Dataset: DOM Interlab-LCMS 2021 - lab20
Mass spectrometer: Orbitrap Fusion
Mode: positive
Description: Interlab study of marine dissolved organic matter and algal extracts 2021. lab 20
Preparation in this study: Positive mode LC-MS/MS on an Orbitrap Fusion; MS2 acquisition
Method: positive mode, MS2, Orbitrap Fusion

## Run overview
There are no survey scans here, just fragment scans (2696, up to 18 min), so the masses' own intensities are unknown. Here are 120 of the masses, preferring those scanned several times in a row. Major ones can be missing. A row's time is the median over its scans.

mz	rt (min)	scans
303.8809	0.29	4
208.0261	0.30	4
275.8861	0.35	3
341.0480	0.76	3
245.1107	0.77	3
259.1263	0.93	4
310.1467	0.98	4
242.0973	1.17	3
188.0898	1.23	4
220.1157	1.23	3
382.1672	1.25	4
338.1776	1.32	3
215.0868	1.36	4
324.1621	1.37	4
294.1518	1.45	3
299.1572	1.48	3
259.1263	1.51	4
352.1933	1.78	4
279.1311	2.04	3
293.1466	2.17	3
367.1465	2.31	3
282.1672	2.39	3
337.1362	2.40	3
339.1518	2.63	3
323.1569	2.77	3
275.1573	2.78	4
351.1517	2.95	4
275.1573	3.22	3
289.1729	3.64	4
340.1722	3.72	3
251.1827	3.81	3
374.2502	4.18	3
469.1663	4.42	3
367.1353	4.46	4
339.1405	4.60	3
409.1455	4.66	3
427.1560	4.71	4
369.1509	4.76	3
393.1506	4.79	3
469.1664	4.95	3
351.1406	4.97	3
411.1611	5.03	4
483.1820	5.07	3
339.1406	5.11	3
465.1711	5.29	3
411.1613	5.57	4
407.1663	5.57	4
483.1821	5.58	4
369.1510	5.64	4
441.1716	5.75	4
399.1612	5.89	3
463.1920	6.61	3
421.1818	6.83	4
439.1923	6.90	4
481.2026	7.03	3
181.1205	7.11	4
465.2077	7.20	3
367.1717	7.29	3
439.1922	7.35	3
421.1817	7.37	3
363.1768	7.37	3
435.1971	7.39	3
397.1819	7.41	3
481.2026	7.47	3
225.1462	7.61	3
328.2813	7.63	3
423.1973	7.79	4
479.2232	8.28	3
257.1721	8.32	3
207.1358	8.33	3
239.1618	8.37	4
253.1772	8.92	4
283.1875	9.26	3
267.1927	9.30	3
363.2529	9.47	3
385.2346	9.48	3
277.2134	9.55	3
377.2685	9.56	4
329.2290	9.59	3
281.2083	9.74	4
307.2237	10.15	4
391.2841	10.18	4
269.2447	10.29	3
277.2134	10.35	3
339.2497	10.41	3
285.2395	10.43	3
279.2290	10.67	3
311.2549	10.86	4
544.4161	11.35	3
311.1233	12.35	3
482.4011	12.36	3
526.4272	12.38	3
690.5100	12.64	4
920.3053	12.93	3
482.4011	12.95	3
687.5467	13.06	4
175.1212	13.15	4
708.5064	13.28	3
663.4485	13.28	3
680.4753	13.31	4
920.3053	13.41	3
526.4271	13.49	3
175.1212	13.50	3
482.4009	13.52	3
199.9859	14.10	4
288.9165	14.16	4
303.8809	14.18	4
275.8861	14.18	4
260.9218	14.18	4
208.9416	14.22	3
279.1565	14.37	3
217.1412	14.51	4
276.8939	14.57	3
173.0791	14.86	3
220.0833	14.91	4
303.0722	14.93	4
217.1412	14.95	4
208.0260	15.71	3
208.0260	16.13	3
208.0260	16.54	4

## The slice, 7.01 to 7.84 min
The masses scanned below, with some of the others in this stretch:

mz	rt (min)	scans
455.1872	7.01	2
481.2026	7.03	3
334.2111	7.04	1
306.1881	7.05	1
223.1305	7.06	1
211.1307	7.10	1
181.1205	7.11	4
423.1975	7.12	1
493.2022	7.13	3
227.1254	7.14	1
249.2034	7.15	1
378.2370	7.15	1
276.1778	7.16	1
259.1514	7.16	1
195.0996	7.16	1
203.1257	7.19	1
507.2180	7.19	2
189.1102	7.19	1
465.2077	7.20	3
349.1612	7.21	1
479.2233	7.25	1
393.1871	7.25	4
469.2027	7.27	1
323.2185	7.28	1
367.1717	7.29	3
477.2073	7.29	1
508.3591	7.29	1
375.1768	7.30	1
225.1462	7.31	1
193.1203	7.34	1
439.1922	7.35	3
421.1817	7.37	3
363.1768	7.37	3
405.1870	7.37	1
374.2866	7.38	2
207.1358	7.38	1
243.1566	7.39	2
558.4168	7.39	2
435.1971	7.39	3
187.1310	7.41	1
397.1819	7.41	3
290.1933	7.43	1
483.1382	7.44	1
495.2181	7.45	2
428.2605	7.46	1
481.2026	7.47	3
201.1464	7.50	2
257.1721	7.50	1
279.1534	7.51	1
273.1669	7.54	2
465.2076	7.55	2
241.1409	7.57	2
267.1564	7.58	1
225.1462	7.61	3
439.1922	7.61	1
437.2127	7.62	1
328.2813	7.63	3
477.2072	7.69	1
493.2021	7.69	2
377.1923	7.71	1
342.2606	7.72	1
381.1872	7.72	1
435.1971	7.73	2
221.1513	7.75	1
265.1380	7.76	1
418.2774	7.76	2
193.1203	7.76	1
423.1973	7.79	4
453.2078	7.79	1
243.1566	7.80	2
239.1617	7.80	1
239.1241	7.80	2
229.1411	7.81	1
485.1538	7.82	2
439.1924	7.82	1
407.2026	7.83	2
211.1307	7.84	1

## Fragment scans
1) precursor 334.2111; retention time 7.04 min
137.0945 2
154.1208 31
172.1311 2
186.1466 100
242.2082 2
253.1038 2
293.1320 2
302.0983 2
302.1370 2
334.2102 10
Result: Low-mass fragments fit 154.1208 C9H16NO+. Tentative formulas, best first: C16H33NO4P+, score 0.19.

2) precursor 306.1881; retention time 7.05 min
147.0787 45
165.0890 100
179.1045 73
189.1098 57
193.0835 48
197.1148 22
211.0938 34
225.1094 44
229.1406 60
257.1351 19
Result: Likely formula C14H24O6 ([M+NH4]+, ion C14H28NO6+). Confidence 0.99.
Ranked candidates for C14H24O6 [M+NH4]+:
  trimethyl octane-1,1,8-tricarboxylate, COC(=O)CCCCCCCC(C(=O)OC)C(=O)OC, p=0.05
  COC(=O)CCCCCCC(=O)CC(OC)C(=O)OC (in silico), p=0.05
  trimethyl octane-1,2,8-tricarboxylate, COC(=O)CCCCCCC(CC(=O)OC)C(=O)OC, p=0.03
  not listed, p=0.87
Peak assignments:
  147.0787: C10H11O+
  165.0890: C10H13O2+
  179.1045: C11H15O2+
  189.1098: C9H17O4+
  193.0835: C11H13O3+
  197.1148: C11H17O3+
  211.0938: C11H15O4+
  225.1094: C12H17O4+
  229.1406: C12H21O4+ loss of C2H7NO2
  257.1351: C13H21O5+

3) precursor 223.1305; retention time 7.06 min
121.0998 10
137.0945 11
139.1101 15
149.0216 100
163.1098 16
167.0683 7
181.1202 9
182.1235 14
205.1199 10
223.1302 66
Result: Tentative composition C13H19O3+. Another ion of the same compound would help confirm this.

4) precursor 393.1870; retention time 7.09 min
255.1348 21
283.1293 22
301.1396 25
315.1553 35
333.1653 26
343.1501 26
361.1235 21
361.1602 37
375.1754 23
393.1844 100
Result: Ion formula C21H29O7+; adduct and structure open. Confidence 1.00.
Peak assignments:
  255.1348: C17H19O2+
  283.1293: C18H19O3+
  301.1396: C18H21O4+ loss of C3H8O3
  315.1553: C19H23O4+ loss of C2H6O3
  333.1653: C19H25O5+ loss of C2H4O2
  343.1501: C20H23O5+
  361.1602: C20H25O6+ loss of CH4O
  375.1754: C21H27O6+ loss of H2O
  393.1844: C21H29O7+ (precursor)

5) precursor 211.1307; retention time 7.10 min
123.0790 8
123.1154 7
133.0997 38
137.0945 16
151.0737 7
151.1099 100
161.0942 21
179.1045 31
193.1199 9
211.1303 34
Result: Ion formula C12H19O3+; adduct and structure open. Confidence 1.00.
Peak assignments:
  123.0790: C8H11O+ loss of C4H8O2
  123.1154: C9H15+ loss of C3H4O3
  133.0997: C10H13+ loss of C2H6O3
  137.0945: C9H13O+ loss of C3H6O2
  151.0737: C9H11O2+ loss of C3H8O
  151.1099: C10H15O+ loss of C2H4O2
  161.0942: C11H13O+
  179.1045: C11H15O2+ loss of CH4O
  193.1199: C12H17O2+ loss of H2O
  211.1303: C12H19O3+ (precursor)

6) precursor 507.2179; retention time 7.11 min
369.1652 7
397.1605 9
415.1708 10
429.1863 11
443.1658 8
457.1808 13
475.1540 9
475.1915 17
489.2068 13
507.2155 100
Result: Tentative composition C26H35O10+. Confidence 0.72.
Peak assignments:
  369.1652: C22H25O5+
  397.1605: C23H25O6+
  415.1708: C23H27O7+ loss of C3H8O3
  429.1863: C24H29O7+ loss of C2H6O3
  443.1658: C24H27O8+
  457.1808: C25H29O8+
  475.1915: C25H31O9+ loss of CH4O
  489.2068: C26H33O9+ loss of H2O
  507.2155: C26H35O10+ (precursor)

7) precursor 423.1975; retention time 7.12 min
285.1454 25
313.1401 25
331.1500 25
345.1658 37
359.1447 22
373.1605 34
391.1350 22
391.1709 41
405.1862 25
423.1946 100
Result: Ion formula C22H31O8+; adduct and structure open. Confidence 0.94.
Peak assignments:
  285.1454: C18H21O3+
  313.1401: C19H21O4+
  331.1500: C19H23O5+ loss of C3H8O3
  345.1658: C20H25O5+ loss of C2H6O3
  359.1447: C20H23O6+
  373.1605: C21H25O6+
  391.1709: C21H27O7+ loss of CH4O
  405.1862: C22H29O7+ loss of H2O
  423.1946: C22H31O8+ (precursor)

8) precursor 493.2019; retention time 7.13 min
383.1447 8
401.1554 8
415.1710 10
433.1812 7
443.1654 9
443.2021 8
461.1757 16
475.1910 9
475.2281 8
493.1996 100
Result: Tentative composition C25H33O10+. Confidence 0.78.
Peak assignments:
  383.1447: C22H23O6+
  401.1554: C22H25O7+ loss of C3H8O3
  415.1710: C23H27O7+ loss of C2H6O3
  433.1812: C23H29O8+ loss of C2H4O2
  443.1654: C24H27O8+
  461.1757: C24H29O9+ loss of CH4O
  475.1910: C25H31O9+ loss of H2O
  493.1996: C25H33O10+ (precursor)

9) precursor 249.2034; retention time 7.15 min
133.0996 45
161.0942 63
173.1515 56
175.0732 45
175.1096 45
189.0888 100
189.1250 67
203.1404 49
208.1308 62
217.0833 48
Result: Tentative composition C13H29O4+. The call may need more than this one scan. Some main peaks are unassigned, so the spectrum may be mixed.

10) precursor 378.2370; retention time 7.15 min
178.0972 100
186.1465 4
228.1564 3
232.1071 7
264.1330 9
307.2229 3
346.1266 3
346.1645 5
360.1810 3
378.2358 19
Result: Tentative formulas, best first: C18H37NO5P+, score 0.87. Top candidate: [M+H]+ of C18H36NO5P. Assuming C18H37NO5P+: fragment formulas: 264.1330 C11H23NO4P+, 232.1071 C10H19NO3P+, 186.1465 C10H20NO2+.

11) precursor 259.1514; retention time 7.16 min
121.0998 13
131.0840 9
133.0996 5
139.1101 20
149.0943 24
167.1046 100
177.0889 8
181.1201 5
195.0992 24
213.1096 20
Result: Tentatively dimethyl 4-oxoundecanedioate, COC(=O)CCCCCCC(=O)CCC(=O)OC or a related isomer (C13H22O5, [M+H]+). Confidence 0.50.
Ranked candidates for C13H22O5 [M+H]+:
  dimethyl 4-oxoundecanedioate, COC(=O)CCCCCCC(=O)CCC(=O)OC, p=0.14
  not listed, p=0.86
Peak assignments:
  121.0998: C9H13+
  131.0840: C10H11+
  133.0996: C10H13+
  139.1101: C9H15O+
  149.0943: C10H13O+
  167.1046: C10H15O2+ loss of C3H8O3
  177.0889: C11H13O2+
  181.1201: C11H17O2+ loss of C2H6O3
  195.0992: C11H15O3+
  213.1096: C11H17O4+ loss of C2H6O

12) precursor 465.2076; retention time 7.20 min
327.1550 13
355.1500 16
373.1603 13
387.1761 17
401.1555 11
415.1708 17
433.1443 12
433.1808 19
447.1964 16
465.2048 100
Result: Likely formula C24H32O9 ([M+H]+, ion C24H33O9+). Confidence 0.85.
Peak assignments:
  327.1550: C20H23O4+
  355.1500: C21H23O5+
  373.1603: C21H25O6+ loss of C3H8O3
  387.1761: C22H27O6+ loss of C2H6O3
  401.1555: C22H25O7+
  415.1708: C23H27O7+
  433.1808: C23H29O8+ loss of CH4O
  447.1964: C24H31O8+ loss of H2O
  465.2048: C24H33O9+ (precursor)

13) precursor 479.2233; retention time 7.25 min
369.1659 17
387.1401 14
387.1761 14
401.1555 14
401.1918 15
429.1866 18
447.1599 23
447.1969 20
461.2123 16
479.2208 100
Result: Likely formula C25H34O9 ([M+H]+, ion C25H35O9+). Confidence 0.72.
Peak assignments:
  369.1659: C22H25O5+
  387.1761: C22H27O6+ loss of C3H8O3
  401.1555: C22H25O7+
  401.1918: C23H29O6+ loss of C2H6O3
  429.1866: C24H29O7+
  447.1969: C24H31O8+ loss of CH4O
  461.2123: C25H33O8+ loss of H2O
  479.2208: C25H35O9+ (precursor)

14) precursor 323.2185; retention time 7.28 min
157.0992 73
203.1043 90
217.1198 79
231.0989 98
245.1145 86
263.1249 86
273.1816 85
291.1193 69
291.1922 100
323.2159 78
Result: Tentative composition C19H31O4+. Confidence 0.83.
Peak assignments:
  157.0992: C12H13+
  273.1816: C18H25O2+
  291.1922: C18H27O3+ loss of CH4O
  323.2159: C19H31O4+ (precursor)

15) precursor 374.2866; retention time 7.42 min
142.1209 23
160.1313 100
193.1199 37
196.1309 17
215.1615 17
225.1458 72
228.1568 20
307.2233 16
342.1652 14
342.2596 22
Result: Tentative composition C20H40NO5+. Confidence 0.85.
Peak assignments:
  142.1209: C8H16NO+
  160.1313: C8H18NO2+
  193.1199: C12H17O2+
  196.1309: C11H18NO2+
  215.1615: C12H23O3+
  228.1568: C12H22NO3+
  307.2233: C19H31O3+
  342.2596: C19H36NO4+ loss of CH4O

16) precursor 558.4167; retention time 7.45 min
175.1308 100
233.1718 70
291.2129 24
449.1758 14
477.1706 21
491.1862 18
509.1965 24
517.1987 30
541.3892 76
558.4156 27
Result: Mass differences fit NH3 to 541.3892.

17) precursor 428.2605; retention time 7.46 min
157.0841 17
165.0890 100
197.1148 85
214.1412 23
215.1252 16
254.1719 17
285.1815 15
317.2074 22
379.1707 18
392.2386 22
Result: Likely formula C22H37NO7 ([M+H]+, ion C22H38NO7+). Confidence 0.83.
Peak assignments:
  157.0841: C8H13O3+
  165.0890: C10H13O2+
  197.1148: C11H17O3+
  214.1412: C11H20NO3+
  215.1252: C11H19O4+
  254.1719: C14H24NO3+
  285.1815: C19H25O2+
  317.2074: C20H29O3+
  392.2386: C22H34NO5+ loss of 2 H2O

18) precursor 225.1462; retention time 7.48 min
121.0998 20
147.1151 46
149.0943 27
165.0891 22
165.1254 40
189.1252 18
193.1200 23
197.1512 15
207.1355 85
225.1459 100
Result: Ion formula C13H21O3+; adduct and structure open. A better scan would help confirm this. Confidence 0.98.
Peak assignments:
  121.0998: C9H13+
  147.1151: C11H15+ loss of C2H6O3
  149.0943: C10H13O+ loss of C3H8O2
  165.0891: C10H13O2+ loss of C3H8O
  165.1254: C11H17O+ loss of C2H4O2
  189.1252: C13H17O+ loss of 2 H2O
  193.1200: C12H17O2+ loss of CH4O
  197.1512: C12H21O2+ loss of CO
  207.1355: C13H19O2+ loss of H2O
  225.1459: C13H21O3+ (precursor)

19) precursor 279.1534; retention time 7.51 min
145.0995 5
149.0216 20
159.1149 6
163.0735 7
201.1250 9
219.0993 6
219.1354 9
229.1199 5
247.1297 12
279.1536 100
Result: Likely formula C14H24O4 ([M+Na]+, ion C14H24NaO4+). Another ion of the same compound would help confirm this. Confidence 0.88.
Peak assignments:
  145.0995: C11H13+
  159.1149: C12H15+
  201.1250: C14H17O+
  219.1354: C14H19O2+
  279.1536: C14H24NaO4+ (precursor)

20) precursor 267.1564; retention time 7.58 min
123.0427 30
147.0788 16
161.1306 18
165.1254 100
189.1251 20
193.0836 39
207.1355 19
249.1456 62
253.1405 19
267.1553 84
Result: Ion formula C15H23O4+; adduct and structure open. Confidence 1.00.
Peak assignments:
  123.0427: C7H7O2+
  147.0788: C10H11O+
  161.1306: C12H17+
  165.1254: C11H17O+
  189.1251: C13H17O+ loss of C2H6O3
  193.0836: C11H13O3+ loss of C4H10O
  207.1355: C13H19O2+ loss of C2H4O2
  249.1456: C15H21O3+ loss of H2O
  253.1405: C14H21O4+ loss of CH2
  267.1553: C15H23O4+ (precursor)

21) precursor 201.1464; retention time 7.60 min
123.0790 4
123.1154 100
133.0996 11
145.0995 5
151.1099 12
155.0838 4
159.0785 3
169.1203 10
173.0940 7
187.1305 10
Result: Likely formula C11H20O3 ([M+H]+, ion C11H21O3+). Confidence 0.93.
Peak assignments:
  123.0790: C8H11O+
  123.1154: C9H15+ loss of C2H6O3
  133.0996: C10H13+
  151.1099: C10H15O+
  169.1203: C10H17O2+ loss of CH4O
  187.1305: C10H19O3+ loss of CH2

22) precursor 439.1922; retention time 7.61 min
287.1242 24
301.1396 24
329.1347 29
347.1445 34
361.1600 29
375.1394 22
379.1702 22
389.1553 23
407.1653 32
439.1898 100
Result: Likely formula C22H30O9 ([M+H]+, ion C22H31O9+). Confidence 0.84.
Peak assignments:
  287.1242: C17H19O4+
  301.1396: C18H21O4+
  329.1347: C19H21O5+
  347.1445: C19H23O6+ loss of C3H8O3
  361.1600: C20H25O6+ loss of C2H6O3
  375.1394: C20H23O7+
  379.1702: C20H27O7+ loss of C2H4O2
  389.1553: C21H25O7+
  407.1653: C21H27O8+ loss of CH4O
  439.1898: C22H31O9+ (precursor)

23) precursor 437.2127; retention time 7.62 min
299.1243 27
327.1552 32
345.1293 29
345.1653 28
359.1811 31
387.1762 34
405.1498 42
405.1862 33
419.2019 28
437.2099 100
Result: Ion formula C23H33O8+; adduct and structure open. Confidence 0.98.
Peak assignments:
  327.1552: C20H23O4+
  345.1653: C20H25O5+ loss of C3H8O3
  359.1811: C21H27O5+ loss of C2H6O3
  387.1762: C22H27O6+
  405.1862: C22H29O7+ loss of CH4O
  419.2019: C23H31O7+ loss of H2O
  437.2099: C23H33O8+ (precursor)

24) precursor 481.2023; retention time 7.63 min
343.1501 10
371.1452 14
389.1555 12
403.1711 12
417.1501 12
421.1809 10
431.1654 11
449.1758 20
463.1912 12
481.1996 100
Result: Tentative composition C24H33O10+. Another ion of the same compound would help confirm this. Confidence 0.71.
Peak assignments:
  343.1501: C20H23O5+
  371.1452: C21H23O6+
  389.1555: C21H25O7+ loss of C3H8O3
  403.1711: C22H27O7+ loss of C2H6O3
  417.1501: C22H25O8+
  421.1809: C22H29O8+ loss of C2H4O2
  431.1654: C23H27O8+
  449.1758: C23H29O9+ loss of CH4O
  463.1912: C24H31O9+ loss of H2O
  481.1996: C24H33O10+ (precursor)

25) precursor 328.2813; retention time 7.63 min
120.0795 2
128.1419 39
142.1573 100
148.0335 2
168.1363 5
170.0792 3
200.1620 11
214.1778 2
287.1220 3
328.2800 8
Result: Ion formula C19H38NO3+; adduct and structure open. Confidence 0.99.
Peak assignments:
  128.1419: C8H18N+
  142.1573: C9H20N+
  168.1363: C10H18NO+
  200.1620: C11H22NO2+
  328.2800: C19H38NO3+ (precursor)

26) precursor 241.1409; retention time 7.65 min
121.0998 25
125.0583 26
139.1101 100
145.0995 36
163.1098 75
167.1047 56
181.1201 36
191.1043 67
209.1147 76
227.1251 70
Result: Ion formula C13H21O4+; adduct and structure open. Confidence 1.00.
Peak assignments:
  121.0998: C9H13+
  125.0583: C7H9O2+
  139.1101: C9H15O+
  145.0995: C11H13+
  163.1098: C11H15O+ loss of C2H6O3
  167.1047: C10H15O2+ loss of C3H6O2
  181.1201: C11H17O2+ loss of C2H4O2
  191.1043: C12H15O2+
  209.1147: C12H17O3+ loss of CH4O
  227.1251: C12H19O4+ loss of CH2

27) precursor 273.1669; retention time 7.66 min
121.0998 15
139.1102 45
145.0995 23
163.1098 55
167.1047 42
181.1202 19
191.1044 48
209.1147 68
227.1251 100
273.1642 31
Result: Likely formula C14H24O5 ([M+H]+, ion C14H25O5+). Confidence 0.97.
Peak assignments:
  121.0998: C9H13+
  139.1102: C9H15O+
  145.0995: C11H13+
  163.1098: C11H15O+
  167.1047: C10H15O2+
  181.1202: C11H17O2+ loss of C3H8O3
  191.1044: C12H15O2+
  209.1147: C12H17O3+
  227.1251: C12H19O4+ loss of C2H6O
  273.1642: C14H25O5+ (precursor)

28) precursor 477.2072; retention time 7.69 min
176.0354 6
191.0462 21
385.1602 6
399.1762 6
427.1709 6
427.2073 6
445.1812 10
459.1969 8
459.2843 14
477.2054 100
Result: Likely formula C25H32O9 ([M+H]+, ion C25H33O9+). Confidence 0.83.
Peak assignments:
  385.1602: C22H25O6+ loss of C3H8O3
  399.1762: C23H27O6+ loss of C2H6O3
  427.1709: C24H27O7+
  445.1812: C24H29O8+ loss of CH4O
  459.1969: C25H31O8+ loss of H2O
  477.2054: C25H33O9+ (precursor)

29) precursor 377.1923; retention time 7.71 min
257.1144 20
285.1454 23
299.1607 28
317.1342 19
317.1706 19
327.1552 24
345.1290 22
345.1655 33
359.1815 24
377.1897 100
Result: Ion formula C21H29O6+; adduct and structure open. Confidence 1.00.
Peak assignments:
  257.1144: C16H17O3+
  285.1454: C18H21O3+ loss of C3H8O3
  299.1607: C19H23O3+ loss of C2H6O3
  317.1342: C18H21O5+ loss of C3H8O
  317.1706: C19H25O4+ loss of C2H4O2
  327.1552: C20H23O4+
  345.1655: C20H25O5+ loss of CH4O
  359.1815: C21H27O5+ loss of H2O
  377.1897: C21H29O6+ (precursor)

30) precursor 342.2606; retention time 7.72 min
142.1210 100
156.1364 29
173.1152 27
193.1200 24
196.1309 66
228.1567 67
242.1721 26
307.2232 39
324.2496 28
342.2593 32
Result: Tentative composition C19H36NO4+. Confidence 0.89.
Peak assignments:
  142.1210: C8H16NO+
  156.1364: C9H18NO+
  173.1152: C9H17O3+
  196.1309: C11H18NO2+
  228.1567: C12H22NO3+
  242.1721: C13H24NO3+
  307.2232: C19H31O3+ loss of H2O + NH3
  324.2496: C19H34NO3+ loss of H2O
  342.2593: C19H36NO4+ (precursor)

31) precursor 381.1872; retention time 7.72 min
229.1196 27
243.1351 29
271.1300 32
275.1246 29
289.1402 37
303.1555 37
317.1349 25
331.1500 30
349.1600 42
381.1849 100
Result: Likely formula C20H28O7 ([M+H]+, ion C20H29O7+). Confidence 0.90.
Peak assignments:
  229.1196: C15H17O2+
  243.1351: C16H19O2+
  271.1300: C17H19O3+
  275.1246: C16H19O4+
  289.1402: C17H21O4+ loss of C3H8O3
  303.1555: C18H23O4+ loss of C2H6O3
  317.1349: C18H21O5+
  331.1500: C19H23O5+
  349.1600: C19H25O6+ loss of CH4O
  381.1849: C20H29O7+ (precursor)

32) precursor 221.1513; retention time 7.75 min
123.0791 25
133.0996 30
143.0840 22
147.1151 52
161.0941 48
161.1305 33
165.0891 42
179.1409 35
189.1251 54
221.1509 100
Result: Ion formula C14H21O2+; adduct and structure open. Confidence 1.00.
Peak assignments:
  123.0791: C8H11O+ loss of C6H10O
  133.0996: C10H13+ loss of C4H8O2
  143.0840: C11H11+
  147.1151: C11H15+ loss of C3H6O2
  161.0941: C11H13O+ loss of C3H8O
  161.1305: C12H17+ loss of C2H4O2
  165.0891: C10H13O2+ loss of C4H8
  179.1409: C12H19O+ loss of C2H2O
  189.1251: C13H17O+ loss of CH4O
  221.1509: C14H21O2+ (precursor)

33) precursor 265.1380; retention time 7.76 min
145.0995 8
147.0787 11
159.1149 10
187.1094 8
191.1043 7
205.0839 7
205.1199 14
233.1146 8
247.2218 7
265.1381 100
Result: Likely formula C13H22O4 ([M+Na]+, ion C13H22NaO4+). Another ion of the same compound would help confirm this. Confidence 0.91.
Peak assignments:
  145.0995: C11H13+
  147.0787: C10H11O+
  159.1149: C12H15+
  187.1094: C13H15O+
  191.1043: C12H15O2+
  205.1199: C13H17O2+
  265.1381: C13H22NaO4+ (precursor)

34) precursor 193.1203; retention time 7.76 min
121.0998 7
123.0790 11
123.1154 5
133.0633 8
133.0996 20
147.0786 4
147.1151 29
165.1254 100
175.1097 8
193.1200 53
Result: Ion formula C12H17O2+; adduct and structure open. Confidence 1.00.
Peak assignments:
  121.0998: C9H13+ loss of C3H4O2
  123.0790: C8H11O+ loss of C4H6O
  123.1154: C9H15+ loss of C3H2O2
  133.0633: C9H9O+ loss of C3H8O
  133.0996: C10H13+ loss of C2H4O2
  147.1151: C11H15+ loss of CH2O2
  165.1254: C11H17O+ loss of CO
  175.1097: C12H15O+ loss of H2O
  193.1200: C12H17O2+ (precursor)

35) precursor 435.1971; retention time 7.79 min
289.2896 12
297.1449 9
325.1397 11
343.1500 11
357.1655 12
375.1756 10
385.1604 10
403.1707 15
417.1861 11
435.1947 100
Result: Ion formula C23H31O8+; adduct and structure open. Confidence 0.99.
Peak assignments:
  297.1449: C19H21O3+
  325.1397: C20H21O4+
  343.1500: C20H23O5+ loss of C3H8O3
  357.1655: C21H25O5+ loss of C2H6O3
  375.1756: C21H27O6+ loss of C2H4O2
  385.1604: C22H25O6+
  403.1707: C22H27O7+ loss of CH4O
  417.1861: C23H29O7+ loss of H2O
  435.1947: C23H31O8+ (precursor)

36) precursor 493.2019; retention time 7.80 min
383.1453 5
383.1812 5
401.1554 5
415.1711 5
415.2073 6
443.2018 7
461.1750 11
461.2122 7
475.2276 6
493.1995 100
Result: Ion formula C25H33O10+; adduct and structure open. Confidence 0.97.
Peak assignments:
  383.1453: C22H23O6+
  383.1812: C23H27O5+
  401.1554: C22H25O7+ loss of C3H8O3
  415.1711: C23H27O7+ loss of C2H6O3
  415.2073: C24H31O6+ loss of CH2O4
  461.1750: C24H29O9+ loss of CH4O
  493.1995: C25H33O10+ (precursor)

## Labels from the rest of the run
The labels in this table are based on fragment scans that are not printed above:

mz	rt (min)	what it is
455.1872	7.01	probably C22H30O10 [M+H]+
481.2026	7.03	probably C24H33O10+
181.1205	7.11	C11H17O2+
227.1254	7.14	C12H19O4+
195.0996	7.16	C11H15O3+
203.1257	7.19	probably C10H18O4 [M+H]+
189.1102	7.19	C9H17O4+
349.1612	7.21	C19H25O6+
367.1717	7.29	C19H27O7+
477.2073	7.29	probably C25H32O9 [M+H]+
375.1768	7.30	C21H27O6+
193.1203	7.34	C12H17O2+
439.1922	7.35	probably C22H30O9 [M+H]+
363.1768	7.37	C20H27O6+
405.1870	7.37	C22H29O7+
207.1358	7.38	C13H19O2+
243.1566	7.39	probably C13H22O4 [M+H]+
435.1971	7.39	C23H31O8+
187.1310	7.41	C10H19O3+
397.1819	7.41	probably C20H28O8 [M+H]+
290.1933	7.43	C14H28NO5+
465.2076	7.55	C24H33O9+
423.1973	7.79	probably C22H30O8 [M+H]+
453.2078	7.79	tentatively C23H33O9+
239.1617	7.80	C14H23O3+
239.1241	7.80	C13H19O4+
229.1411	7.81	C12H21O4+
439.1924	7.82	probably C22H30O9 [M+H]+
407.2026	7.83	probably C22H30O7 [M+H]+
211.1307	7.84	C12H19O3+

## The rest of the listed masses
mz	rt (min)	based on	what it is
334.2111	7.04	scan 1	unknown
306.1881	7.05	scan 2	probably C14H24O6 [M+NH4]+
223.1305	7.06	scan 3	tentatively C13H19O3+
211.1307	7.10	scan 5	C12H19O3+
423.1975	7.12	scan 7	C22H31O8+
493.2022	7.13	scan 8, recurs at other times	tentatively C25H33O10+ (perhaps background, or a peak's tail)
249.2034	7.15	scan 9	tentatively C13H29O4+ (the spectrum may be mixed)
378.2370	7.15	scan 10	unknown
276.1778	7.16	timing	probably [M+NH4]+ of the molecule that gives 259.1514 (tentatively dimethyl 4-oxoundecanedioate or an isomer)
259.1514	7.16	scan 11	tentatively dimethyl 4-oxoundecanedioate or an isomer, C13H22O5 [M+H]+
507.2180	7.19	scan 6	tentatively C26H35O10+
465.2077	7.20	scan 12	probably C24H32O9 [M+H]+
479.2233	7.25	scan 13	probably C25H34O9 [M+H]+
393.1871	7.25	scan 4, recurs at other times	C21H29O7+ (perhaps background, or a peak's tail)
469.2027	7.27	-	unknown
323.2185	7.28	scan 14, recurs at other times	tentatively C19H31O4+ (perhaps background, or a peak's tail)
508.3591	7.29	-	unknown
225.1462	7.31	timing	probably [M+H-H2O]+ of the molecule that gives 243.1566 (C13H22O4)
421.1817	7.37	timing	probably [M+H-H2O]+ of the molecule that gives 439.1922 (C22H30O9)
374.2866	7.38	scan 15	tentatively C20H40NO5+
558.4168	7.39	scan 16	unknown
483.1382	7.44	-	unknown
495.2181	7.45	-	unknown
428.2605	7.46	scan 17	probably C22H37NO7 [M+H]+
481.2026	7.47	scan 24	tentatively C24H33O10+
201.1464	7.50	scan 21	probably C11H20O3 [M+H]+
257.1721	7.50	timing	probably [M+H]+ of the molecule that gives 279.1534 (C14H24O4)
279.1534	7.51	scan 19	probably C14H24O4 [M+Na]+
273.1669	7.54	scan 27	probably C14H24O5 [M+H]+
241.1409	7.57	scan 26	C13H21O4+
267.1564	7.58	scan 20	C15H23O4+
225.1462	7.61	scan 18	probably C13H21O3+
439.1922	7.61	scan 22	probably C22H30O9 [M+H]+
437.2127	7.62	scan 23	C23H33O8+
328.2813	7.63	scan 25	C19H38NO3+
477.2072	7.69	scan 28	probably C25H32O9 [M+H]+
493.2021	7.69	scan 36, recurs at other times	C25H33O10+ (perhaps background, or a peak's tail)
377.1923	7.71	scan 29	C21H29O6+
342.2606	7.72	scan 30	tentatively C19H36NO4+
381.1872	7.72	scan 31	probably C20H28O7 [M+H]+
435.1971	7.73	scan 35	C23H31O8+
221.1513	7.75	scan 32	C14H21O2+
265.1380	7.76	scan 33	probably C13H22O4 [M+Na]+
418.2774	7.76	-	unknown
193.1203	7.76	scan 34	C12H17O2+
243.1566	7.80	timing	probably [M+H]+ of the molecule that gives 265.1380 (C13H22O4)
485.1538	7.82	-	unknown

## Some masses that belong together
- At 7.16 min, 2 masses probably come from one molecule, tentatively dimethyl 4-oxoundecanedioate or an isomer (C13H22O5): 259.1514 [M+H]+ and 276.1778 [M+NH4]+.
- At 7.35 min, 2 masses probably come from one molecule, C22H30O9: 439.1922 [M+H]+ and 421.1817 [M+H-H2O]+.
- At 7.39 min, 2 masses probably come from one molecule, C13H22O4: 243.1566 [M+H]+ and 225.1462 [M+H-H2O]+.
- At 7.51 min, 2 masses probably come from one molecule, C14H24O4: 279.1534 [M+Na]+ and 257.1721 [M+H]+.
- At 7.76 min, 2 masses probably come from one molecule, C13H22O4: 265.1380 [M+Na]+ and 243.1566 [M+H]+.